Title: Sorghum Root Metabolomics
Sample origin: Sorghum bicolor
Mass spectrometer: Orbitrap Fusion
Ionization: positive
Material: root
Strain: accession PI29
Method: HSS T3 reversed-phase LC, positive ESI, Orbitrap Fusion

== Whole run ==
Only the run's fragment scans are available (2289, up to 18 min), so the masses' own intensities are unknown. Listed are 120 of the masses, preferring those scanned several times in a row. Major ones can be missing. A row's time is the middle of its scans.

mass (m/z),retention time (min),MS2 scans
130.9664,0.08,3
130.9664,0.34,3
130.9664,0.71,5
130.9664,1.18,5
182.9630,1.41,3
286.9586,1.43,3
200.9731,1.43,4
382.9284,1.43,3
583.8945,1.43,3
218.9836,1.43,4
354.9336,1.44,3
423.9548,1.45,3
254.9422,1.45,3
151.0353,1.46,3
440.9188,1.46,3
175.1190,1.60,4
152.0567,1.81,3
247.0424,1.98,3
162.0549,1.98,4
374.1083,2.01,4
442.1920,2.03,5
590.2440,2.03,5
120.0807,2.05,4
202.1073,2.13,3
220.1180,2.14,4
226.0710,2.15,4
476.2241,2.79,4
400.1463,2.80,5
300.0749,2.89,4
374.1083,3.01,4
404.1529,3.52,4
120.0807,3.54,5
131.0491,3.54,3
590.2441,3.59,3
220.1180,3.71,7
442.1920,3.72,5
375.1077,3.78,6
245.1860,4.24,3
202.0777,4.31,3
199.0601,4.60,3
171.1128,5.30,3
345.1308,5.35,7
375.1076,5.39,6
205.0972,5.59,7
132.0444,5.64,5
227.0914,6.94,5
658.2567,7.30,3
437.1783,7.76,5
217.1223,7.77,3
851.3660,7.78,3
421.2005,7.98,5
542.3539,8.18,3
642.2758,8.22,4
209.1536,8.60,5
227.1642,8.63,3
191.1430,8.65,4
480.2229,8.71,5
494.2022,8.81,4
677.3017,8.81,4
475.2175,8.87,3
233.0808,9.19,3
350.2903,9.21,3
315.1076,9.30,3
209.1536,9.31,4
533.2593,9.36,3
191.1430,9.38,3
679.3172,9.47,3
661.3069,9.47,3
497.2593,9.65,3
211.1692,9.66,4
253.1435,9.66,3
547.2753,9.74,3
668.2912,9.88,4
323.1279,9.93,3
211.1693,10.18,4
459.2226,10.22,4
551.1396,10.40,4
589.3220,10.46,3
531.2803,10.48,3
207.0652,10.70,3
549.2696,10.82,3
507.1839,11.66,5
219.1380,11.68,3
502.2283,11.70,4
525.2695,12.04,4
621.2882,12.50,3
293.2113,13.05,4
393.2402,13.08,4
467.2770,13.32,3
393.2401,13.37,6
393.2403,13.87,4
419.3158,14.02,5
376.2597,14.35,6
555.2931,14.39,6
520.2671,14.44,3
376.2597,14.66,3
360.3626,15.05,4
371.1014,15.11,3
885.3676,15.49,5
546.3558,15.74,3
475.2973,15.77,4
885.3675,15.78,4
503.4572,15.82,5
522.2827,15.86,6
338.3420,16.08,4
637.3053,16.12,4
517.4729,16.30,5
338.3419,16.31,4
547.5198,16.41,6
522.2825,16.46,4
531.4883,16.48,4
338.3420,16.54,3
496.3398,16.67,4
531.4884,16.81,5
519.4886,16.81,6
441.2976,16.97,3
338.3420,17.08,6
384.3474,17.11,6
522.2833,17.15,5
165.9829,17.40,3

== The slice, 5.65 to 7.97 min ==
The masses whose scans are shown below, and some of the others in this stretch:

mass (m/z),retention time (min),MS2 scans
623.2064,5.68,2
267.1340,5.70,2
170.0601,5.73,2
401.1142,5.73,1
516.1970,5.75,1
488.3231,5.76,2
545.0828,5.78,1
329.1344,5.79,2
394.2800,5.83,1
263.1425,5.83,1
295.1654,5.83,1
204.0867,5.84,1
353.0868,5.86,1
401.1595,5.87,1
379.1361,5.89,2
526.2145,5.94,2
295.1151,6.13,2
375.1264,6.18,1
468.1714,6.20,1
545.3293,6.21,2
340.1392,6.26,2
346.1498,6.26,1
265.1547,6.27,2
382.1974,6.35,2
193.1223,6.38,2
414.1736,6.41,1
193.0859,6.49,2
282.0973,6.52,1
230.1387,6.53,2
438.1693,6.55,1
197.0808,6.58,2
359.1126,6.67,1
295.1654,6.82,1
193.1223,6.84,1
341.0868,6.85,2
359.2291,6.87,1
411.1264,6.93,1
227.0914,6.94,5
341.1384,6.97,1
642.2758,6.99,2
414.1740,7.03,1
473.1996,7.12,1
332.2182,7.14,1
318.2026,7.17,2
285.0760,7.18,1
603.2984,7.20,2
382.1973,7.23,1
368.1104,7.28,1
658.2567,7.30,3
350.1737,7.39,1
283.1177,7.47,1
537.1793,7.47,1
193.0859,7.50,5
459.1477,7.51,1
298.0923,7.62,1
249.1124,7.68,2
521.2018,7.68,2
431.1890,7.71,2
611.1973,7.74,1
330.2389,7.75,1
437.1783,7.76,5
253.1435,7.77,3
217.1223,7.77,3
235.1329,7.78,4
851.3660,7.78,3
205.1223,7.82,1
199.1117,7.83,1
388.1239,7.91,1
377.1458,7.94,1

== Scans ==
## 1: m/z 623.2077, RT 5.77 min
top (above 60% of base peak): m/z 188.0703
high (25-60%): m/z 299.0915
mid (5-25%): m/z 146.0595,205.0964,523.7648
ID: Ion formula probably C28H35N2O14+. Another ion of the same compound would help confirm this. Estimated probability 0.73.
Fragment ions:
146.0595: C9H8NO+
188.0703: C11H10NO2+
205.0964: C11H13N2O2+

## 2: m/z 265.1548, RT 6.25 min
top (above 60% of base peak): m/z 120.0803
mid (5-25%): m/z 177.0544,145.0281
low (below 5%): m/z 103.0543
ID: Tentatively Phenylalanylvaline, CC(C)C(NC(=O)C(N)Cc1ccccc1)C(=O)O or a related isomer (C14H20N2O3, [M+H]+). Estimated probability 0.51. Likely class: Carboxylic acids and derivatives.
Fragment ions:
120.0803: C8H10N+
145.0281: C9H5O2+
177.0544: C10H9O3+

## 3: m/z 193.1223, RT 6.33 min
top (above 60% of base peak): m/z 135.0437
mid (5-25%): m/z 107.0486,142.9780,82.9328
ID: C12H17O2+; most likely C12H16O2 as [M+H]+. No structure assigned. Estimated probability 0.75.
Fragment ions:
107.0486: C7H7O+
135.0437: C8H7O2+
Ranked candidates for C12H16O2 [M+H]+:
0.16 Benzyl isovalerate, CC(C)CC(=O)OCc1ccccc1
0.84 other

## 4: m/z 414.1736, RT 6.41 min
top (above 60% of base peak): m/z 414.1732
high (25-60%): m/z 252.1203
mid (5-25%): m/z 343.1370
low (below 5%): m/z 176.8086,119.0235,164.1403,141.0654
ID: Ion formula probably C17H29NNaO9+. Estimated probability 0.51.
Fragment ions:
164.1403: C9H19NNa+
252.1203: C11H19NNaO4+
343.1370: C16H23O8+
414.1732: C17H29NNaO9+ precursor

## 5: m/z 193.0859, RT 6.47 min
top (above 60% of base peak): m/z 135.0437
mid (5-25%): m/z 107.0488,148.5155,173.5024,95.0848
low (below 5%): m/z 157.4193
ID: C11H13O3+; most likely C11H12O3 as [M+H]+. No structure assigned. Estimated probability 0.97.
Fragment ions:
95.0848: C7H11+
107.0488: C7H7O+
135.0437: C8H7O2+
Ranked candidates for C11H12O3 [M+H]+:
0.29 Piperonyl acetone, CC(=O)CCc1ccc2c(c1)OCO2
0.04 Helional, CC(C=O)Cc1ccc2c(c1)OCO2
0.67 other

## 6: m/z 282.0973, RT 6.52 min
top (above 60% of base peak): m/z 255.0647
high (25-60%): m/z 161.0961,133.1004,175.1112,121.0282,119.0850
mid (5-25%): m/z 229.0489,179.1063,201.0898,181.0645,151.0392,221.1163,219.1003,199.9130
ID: Ion formula probably C13H16NO6+. The call may need more than this one scan. Estimated probability 0.81.
Fragment ions:
119.0850: C9H11+
121.0282: C7H5O2+
133.1004: C10H13+
151.0392: C8H7O3+
161.0961: C11H13O+
175.1112: C12H15O+
179.1063: C11H15O2+
229.0489: C13H9O4+

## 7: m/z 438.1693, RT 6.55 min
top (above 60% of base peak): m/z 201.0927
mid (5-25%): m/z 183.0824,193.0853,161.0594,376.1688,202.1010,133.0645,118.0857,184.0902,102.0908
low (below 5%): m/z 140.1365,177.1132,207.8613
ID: Small ions: 118.0857 C5H12NO2+, 102.0908 C5H12NO+.

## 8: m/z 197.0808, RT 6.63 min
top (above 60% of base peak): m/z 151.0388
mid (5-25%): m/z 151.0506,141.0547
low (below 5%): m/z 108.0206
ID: [M+H]+ of C10H12O4; best candidate, uncertain: beta-Hydroxypropiovanillone, COc1cc(C(=O)CCO)ccc1O. Estimated probability 0.56. Likely class: Organooxygen compounds.
Fragment ions:
141.0547: C7H9O3+
151.0388: C8H7O3+
Ranked candidates for C10H12O4 [M+H]+:
0.56 beta-Hydroxypropiovanillone, COc1cc(C(=O)CCO)ccc1O
0.04 Ethyl vanillate, CCOC(=O)c1ccc(O)c(OC)c1
0.40 other

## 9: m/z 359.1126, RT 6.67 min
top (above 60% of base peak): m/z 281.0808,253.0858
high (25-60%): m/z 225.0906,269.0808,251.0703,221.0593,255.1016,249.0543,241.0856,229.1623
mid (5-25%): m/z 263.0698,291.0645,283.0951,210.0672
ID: Unknown.

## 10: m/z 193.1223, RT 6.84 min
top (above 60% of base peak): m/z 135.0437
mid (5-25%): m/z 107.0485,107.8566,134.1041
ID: C12H17O2+; most likely C12H16O2 as [M+H]+. No structure assigned. Estimated probability 0.87.
Fragment ions:
107.0485: C7H7O+
135.0437: C8H7O2+
Ranked candidates for C12H16O2 [M+H]+:
0.14 Benzyl isovalerate, CC(C)CC(=O)OCc1ccccc1
0.86 other

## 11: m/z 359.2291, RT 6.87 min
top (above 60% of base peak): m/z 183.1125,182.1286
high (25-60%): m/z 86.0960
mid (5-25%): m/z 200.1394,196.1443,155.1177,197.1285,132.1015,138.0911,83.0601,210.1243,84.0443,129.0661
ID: Tentatively Gln-Val-Leu, CC(C)CC(NC(=O)C(NC(=O)C(N)CCC(N)=O)C(C)C)C(=O)O or a related isomer (C16H30N4O5, [M+H]+). Estimated probability 0.52.
Fragment ions:
83.0601: C4H7N2+
84.0443: C4H6NO+
86.0960: C5H12N+
129.0661: C5H9N2O2+
132.1015: C6H14NO2+
138.0911: C8H12NO+
155.1177: C8H15N2O+
182.1286: C9H16N3O+
183.1125: C9H15N2O2+
196.1443: C10H18N3O+
197.1285: C10H17N2O2+
200.1394: C9H18N3O2+
210.1243: C12H18O3+•
Ranked candidates for C16H30N4O5 [M+H]+:
0.37 Gln-Val-Leu, CC(C)CC(NC(=O)C(NC(=O)C(N)CCC(N)=O)C(C)C)C(=O)O
0.11 Gln-Val-Ile, CCC(C)C(NC(=O)C(NC(=O)C(N)CCC(N)=O)C(C)C)C(=O)O
0.52 other

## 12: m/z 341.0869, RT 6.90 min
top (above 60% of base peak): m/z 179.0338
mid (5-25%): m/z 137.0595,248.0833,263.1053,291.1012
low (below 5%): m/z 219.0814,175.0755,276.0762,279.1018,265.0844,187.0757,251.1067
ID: C15H17O9+; most likely C15H16O9 as [M+H]+. No structure assigned. This scan alone may not settle the call. Estimated probability 0.74.
Fragment ions:
137.0595: C8H9O2+
175.0755: C11H11O2+
179.0338: C9H7O4+
Ranked candidates for C15H16O9 [M+H]+:
0.33 Esculin, O=c1ccc2cc(OC3OC(CO)C(O)C(O)C3O)c(O)cc2o1
0.03 Daphnin, O=c1ccc2ccc(OC3OC(CO)C(O)C(O)C3O)c(O)c2o1
0.64 other

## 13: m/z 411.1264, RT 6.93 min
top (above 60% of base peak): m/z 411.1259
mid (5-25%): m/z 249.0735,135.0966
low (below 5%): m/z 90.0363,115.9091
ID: C17H24NaO10+; most likely C17H24O10 as [M+Na]+. No structure assigned.

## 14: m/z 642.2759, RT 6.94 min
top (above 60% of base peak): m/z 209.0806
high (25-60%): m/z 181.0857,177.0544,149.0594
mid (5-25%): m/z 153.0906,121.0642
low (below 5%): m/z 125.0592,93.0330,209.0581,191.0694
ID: C30H44NO14+; most likely C30H40O14 as [M+NH4]+. No structure assigned. Estimated probability 0.90.
Fragment ions:
93.0330: C6H5O+
121.0642: C8H9O+
125.0592: C7H9O2+
149.0594: C9H9O2+
153.0906: C9H13O2+
177.0544: C10H9O3+
181.0857: C10H13O3+
209.0806: C11H13O4+

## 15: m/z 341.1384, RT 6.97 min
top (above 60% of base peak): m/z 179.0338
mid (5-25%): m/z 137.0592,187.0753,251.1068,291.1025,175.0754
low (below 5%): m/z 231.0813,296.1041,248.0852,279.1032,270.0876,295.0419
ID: C20H21O5+; most likely C20H20O5 as [M+H]+. No structure assigned. Estimated probability 0.72.
Fragment ions:
137.0592: C8H9O2+
175.0754: C11H11O2+
179.0338: C9H7O4+
187.0753: C12H11O2+
251.1068: C17H15O2+

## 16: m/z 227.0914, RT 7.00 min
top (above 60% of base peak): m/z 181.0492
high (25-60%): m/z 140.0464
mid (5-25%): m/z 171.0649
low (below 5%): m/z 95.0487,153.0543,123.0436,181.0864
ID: Tentatively COc1cc(C(=O)CCO)cc(OC)c1O or a related isomer (C11H14O5, [M+H]+). Estimated probability 0.52. Likely class: Organooxygen compounds.
Fragment ions:
95.0487: C6H7O+
140.0464: C7H8O3+•
171.0649: C8H11O4+
181.0492: C9H9O4+
Ranked candidates for C11H14O5 [M+H]+:
0.33 COc1cc(C(=O)CCO)cc(OC)c1O
0.04 3-hydroxy-1-(3-hydroxy-4,5-dimethoxyphenyl)propan-1-one, COc1cc(C(=O)CCO)cc(O)c1OC
0.63 other

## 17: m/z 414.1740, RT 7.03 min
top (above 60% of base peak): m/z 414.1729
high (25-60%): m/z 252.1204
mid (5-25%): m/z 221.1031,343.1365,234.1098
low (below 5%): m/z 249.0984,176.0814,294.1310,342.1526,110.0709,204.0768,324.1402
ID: C17H29NNaO9+; most likely C17H29NO9 as [M+Na]+. No structure assigned. Estimated probability 0.78.
Fragment ions:
221.1031: C12H15NO3+•
234.1098: C11H17NNaO3+
252.1204: C11H19NNaO4+
294.1310: C13H21NNaO5+
414.1729: C17H29NNaO9+ precursor

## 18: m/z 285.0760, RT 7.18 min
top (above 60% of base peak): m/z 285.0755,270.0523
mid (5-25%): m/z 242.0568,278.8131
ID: C16H13O5+; most likely C16H12O5 as [M+H]+. No structure assigned. Estimated probability 0.78.
Fragment ions:
242.0568: C14H10O4+•
270.0523: C15H10O5+•
285.0755: C16H13O5+ precursor

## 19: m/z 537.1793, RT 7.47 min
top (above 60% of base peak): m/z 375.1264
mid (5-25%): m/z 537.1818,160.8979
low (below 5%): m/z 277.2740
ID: C20H34NaO15+; most likely C20H34O15 as [M+Na]+. No structure assigned. Another ion of the same compound would help confirm this. Estimated probability 0.88.
Fragment ions:
375.1264: C16H23O10+
537.1818: C20H34NaO15+ precursor

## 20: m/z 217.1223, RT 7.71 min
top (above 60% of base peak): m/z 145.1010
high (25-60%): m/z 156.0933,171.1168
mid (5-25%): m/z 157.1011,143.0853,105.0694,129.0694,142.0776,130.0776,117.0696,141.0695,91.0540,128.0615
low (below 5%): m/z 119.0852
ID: The ion is C14H17O2+. Estimated probability 1.00.
Fragment ions:
91.0540: C7H7+
105.0694: C8H9+
117.0696: C9H9+
119.0852: C9H11+
129.0694: C10H9+
130.0776: C10H10+•
141.0695: C11H9+
142.0776: C11H10+•
143.0853: C11H11+
145.1010: C11H13+
156.0933: C12H12+•
157.1011: C12H13+
171.1168: C13H15+

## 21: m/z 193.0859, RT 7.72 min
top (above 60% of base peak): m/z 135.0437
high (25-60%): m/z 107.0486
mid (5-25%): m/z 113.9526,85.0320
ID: C11H13O3+; most likely C11H12O3 as [M+H]+. No structure assigned. Estimated probability 0.91.
Fragment ions:
107.0486: C7H7O+
135.0437: C8H7O2+
Ranked candidates for C11H12O3 [M+H]+:
0.37 Piperonyl acetone, CC(=O)CCc1ccc2c(c1)OCO2
0.07 Helional, CC(C=O)Cc1ccc2c(c1)OCO2
0.56 other

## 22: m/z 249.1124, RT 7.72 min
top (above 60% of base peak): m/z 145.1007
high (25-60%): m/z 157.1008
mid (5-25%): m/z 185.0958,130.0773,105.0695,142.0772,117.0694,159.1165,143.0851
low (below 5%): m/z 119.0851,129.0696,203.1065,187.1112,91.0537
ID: C14H17O4+; most likely C14H16O4 as [M+H]+. No structure assigned. Estimated probability 0.72.
Fragment ions:
105.0695: C8H9+
117.0694: C9H9+
119.0851: C9H11+
129.0696: C10H9+
130.0773: C10H10+•
142.0772: C11H10+•
143.0851: C11H11+
145.1007: C11H13+
157.1008: C12H13+
159.1165: C12H15+
185.0958: C13H13O+
203.1065: C13H15O2+

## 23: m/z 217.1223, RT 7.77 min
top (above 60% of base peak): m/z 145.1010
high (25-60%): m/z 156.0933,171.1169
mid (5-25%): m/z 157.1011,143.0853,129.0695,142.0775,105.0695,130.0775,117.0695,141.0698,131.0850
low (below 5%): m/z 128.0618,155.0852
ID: The ion is C14H17O2+. Estimated probability 1.00.
Fragment ions:
105.0695: C8H9+
117.0695: C9H9+
129.0695: C10H9+
130.0775: C10H10+•
131.0850: C10H11+
141.0698: C11H9+
142.0775: C11H10+•
143.0853: C11H11+
145.1010: C11H13+
155.0852: C12H11+
156.0933: C12H12+•
157.1011: C12H13+
171.1169: C13H15+

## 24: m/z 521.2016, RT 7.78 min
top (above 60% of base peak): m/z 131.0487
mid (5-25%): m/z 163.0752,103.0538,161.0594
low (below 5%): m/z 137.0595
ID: The ion is C26H33O11+. Estimated probability 1.00.
Fragment ions:
103.0538: C8H7+
131.0487: C9H7O+
137.0595: C8H9O2+
161.0594: C10H9O2+
163.0752: C10H11O2+

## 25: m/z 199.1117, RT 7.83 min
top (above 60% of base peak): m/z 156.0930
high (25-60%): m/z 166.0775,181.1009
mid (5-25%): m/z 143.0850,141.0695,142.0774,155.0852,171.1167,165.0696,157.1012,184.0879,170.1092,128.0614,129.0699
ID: The ion is C14H15O+. Estimated probability 1.00.
Fragment ions:
129.0699: C10H9+
141.0695: C11H9+
142.0774: C11H10+•
143.0850: C11H11+
155.0852: C12H11+
156.0930: C12H12+•
157.1012: C12H13+
165.0696: C13H9+
166.0775: C13H10+•
171.1167: C13H15+
181.1009: C14H13+
184.0879: C13H12O+•

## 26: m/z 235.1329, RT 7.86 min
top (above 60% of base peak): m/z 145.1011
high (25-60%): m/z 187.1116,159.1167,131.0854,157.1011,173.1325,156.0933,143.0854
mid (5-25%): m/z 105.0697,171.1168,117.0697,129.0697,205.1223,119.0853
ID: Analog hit: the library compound | C=C1C(=O)OC2C1CCC(C)C(CCC(=O)O)C2(C)O | [M+H-H2O]+ | delta -30.0106 | -CH2O. That gives C14H19O3+. The link is tentative.
Fragment ions:
105.0697: C8H9+
117.0697: C9H9+
119.0853: C9H11+
129.0697: C10H9+
131.0854: C10H11+
143.0854: C11H11+
145.1011: C11H13+
156.0933: C12H12+•
157.1011: C12H13+
159.1167: C12H15+
171.1168: C13H15+
173.1325: C13H17+
187.1116: C13H15O+

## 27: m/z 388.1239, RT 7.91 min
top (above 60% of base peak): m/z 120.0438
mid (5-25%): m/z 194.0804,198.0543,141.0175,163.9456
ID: The ion is C16H22NO10+. Estimated probability 0.98.
Fragment ions:
120.0438: C7H6NO+
141.0175: C6H5O4+
194.0804: C10H12NO3+
198.0543: C12H8NO2+

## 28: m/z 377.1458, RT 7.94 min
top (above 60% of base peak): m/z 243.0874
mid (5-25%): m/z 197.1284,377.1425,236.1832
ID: C17H20N4O6, seen as [M+H]+; assigned to Riboflavin, Cc1cc2nc3c(=O)[nH]c(=O)nc-3n(CC(O)C(O)C(O)CO)c2cc1C. Estimated probability 0.95. Likely class: Pteridines and derivatives.
Fragment ions:
197.1284: C10H17N2O2+
243.0874: C12H11N4O2+ (piece *n1c2nc(=O)[nH]c(=O)c-2nc2cc(C)c(C)cc21)
377.1425: C17H21N4O6+ precursor
Ranked candidates for C17H20N4O6 [M+H]+:
0.95 Riboflavin, Cc1cc2nc3c(=O)[nH]c(=O)nc-3n(CC(O)C(O)C(O)CO)c2cc1C
0.05 other

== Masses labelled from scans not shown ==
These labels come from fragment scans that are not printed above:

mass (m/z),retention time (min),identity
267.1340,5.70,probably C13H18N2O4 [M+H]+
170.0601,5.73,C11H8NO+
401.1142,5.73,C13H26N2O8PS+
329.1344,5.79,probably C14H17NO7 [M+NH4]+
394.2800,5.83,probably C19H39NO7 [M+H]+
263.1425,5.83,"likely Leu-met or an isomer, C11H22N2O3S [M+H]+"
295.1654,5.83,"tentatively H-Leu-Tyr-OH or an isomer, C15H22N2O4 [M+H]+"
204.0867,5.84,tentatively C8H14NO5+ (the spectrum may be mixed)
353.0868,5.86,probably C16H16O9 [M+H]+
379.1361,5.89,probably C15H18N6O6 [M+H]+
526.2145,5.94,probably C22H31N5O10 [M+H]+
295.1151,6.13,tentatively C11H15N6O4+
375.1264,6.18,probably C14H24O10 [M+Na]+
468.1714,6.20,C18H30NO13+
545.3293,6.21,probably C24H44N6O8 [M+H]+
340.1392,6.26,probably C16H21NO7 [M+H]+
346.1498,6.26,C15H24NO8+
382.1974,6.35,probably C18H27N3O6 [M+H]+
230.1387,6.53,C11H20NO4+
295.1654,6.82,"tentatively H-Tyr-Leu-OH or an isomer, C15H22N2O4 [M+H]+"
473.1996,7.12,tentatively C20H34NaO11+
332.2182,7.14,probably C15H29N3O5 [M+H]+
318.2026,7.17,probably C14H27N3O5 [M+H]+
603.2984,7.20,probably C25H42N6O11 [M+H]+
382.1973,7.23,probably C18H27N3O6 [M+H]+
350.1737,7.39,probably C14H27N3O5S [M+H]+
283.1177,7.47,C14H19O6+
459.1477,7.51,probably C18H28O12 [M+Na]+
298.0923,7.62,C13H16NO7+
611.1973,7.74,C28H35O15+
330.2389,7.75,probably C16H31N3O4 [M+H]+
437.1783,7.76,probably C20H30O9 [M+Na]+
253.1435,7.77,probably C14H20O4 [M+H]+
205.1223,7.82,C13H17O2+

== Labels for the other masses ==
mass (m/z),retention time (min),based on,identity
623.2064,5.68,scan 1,tentatively C28H35N2O14+
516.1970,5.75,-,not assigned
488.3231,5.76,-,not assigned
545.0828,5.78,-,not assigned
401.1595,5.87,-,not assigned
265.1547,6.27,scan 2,"tentatively Phenylalanylvaline or an isomer, C14H20N2O3 [M+H]+"
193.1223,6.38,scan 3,probably C12H16O2 [M+H]+
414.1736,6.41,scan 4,tentatively C17H29NNaO9+
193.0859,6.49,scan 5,probably C11H12O3 [M+H]+
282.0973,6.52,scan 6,tentatively C13H16NO6+
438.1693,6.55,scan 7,not assigned
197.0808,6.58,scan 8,"tentatively beta-Hydroxypropiovanillone, C10H12O4 [M+H]+"
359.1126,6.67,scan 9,not assigned
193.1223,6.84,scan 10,probably C12H16O2 [M+H]+
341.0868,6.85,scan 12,probably C15H16O9 [M+H]+
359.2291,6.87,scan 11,"tentatively Gln-Val-Leu or an isomer, C16H30N4O5 [M+H]+"
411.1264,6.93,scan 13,probably C17H24O10 [M+Na]+
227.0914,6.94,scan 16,"tentatively COc1cc(C(=O)CCO)cc(OC)c1O or an isomer, C11H14O5 [M+H]+"
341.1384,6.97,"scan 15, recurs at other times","probably C20H20O5 [M+H]+ (perhaps background, or a peak's tail)"
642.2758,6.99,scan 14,probably C30H40O14 [M+NH4]+
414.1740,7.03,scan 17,probably C17H29NO9 [M+Na]+
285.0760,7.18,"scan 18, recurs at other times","probably C16H12O5 [M+H]+ (perhaps background, or a peak's tail)"
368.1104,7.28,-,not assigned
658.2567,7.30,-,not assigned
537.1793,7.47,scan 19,probably C20H34O15 [M+Na]+
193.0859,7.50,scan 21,probably C11H12O3 [M+H]+
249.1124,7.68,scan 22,probably C14H16O4 [M+H]+
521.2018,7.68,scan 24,C26H33O11+
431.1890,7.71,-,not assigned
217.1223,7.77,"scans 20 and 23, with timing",probably [M+H-2H2O]+ of the molecule that gives 253.1435 (C14H20O4)
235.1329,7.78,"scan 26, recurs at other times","C14H19O3+ (perhaps background, or a peak's tail)"
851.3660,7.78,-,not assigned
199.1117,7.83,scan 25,C14H15O+
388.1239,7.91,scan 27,C16H22NO10+
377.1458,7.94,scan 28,"Riboflavin, C17H20N4O6 [M+H]+"

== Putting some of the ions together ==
- At 7.77 min, 2 masses probably come from one molecule, C14H20O4: 253.1435 [M+H]+ and 217.1223 [M+H-2H2O]+.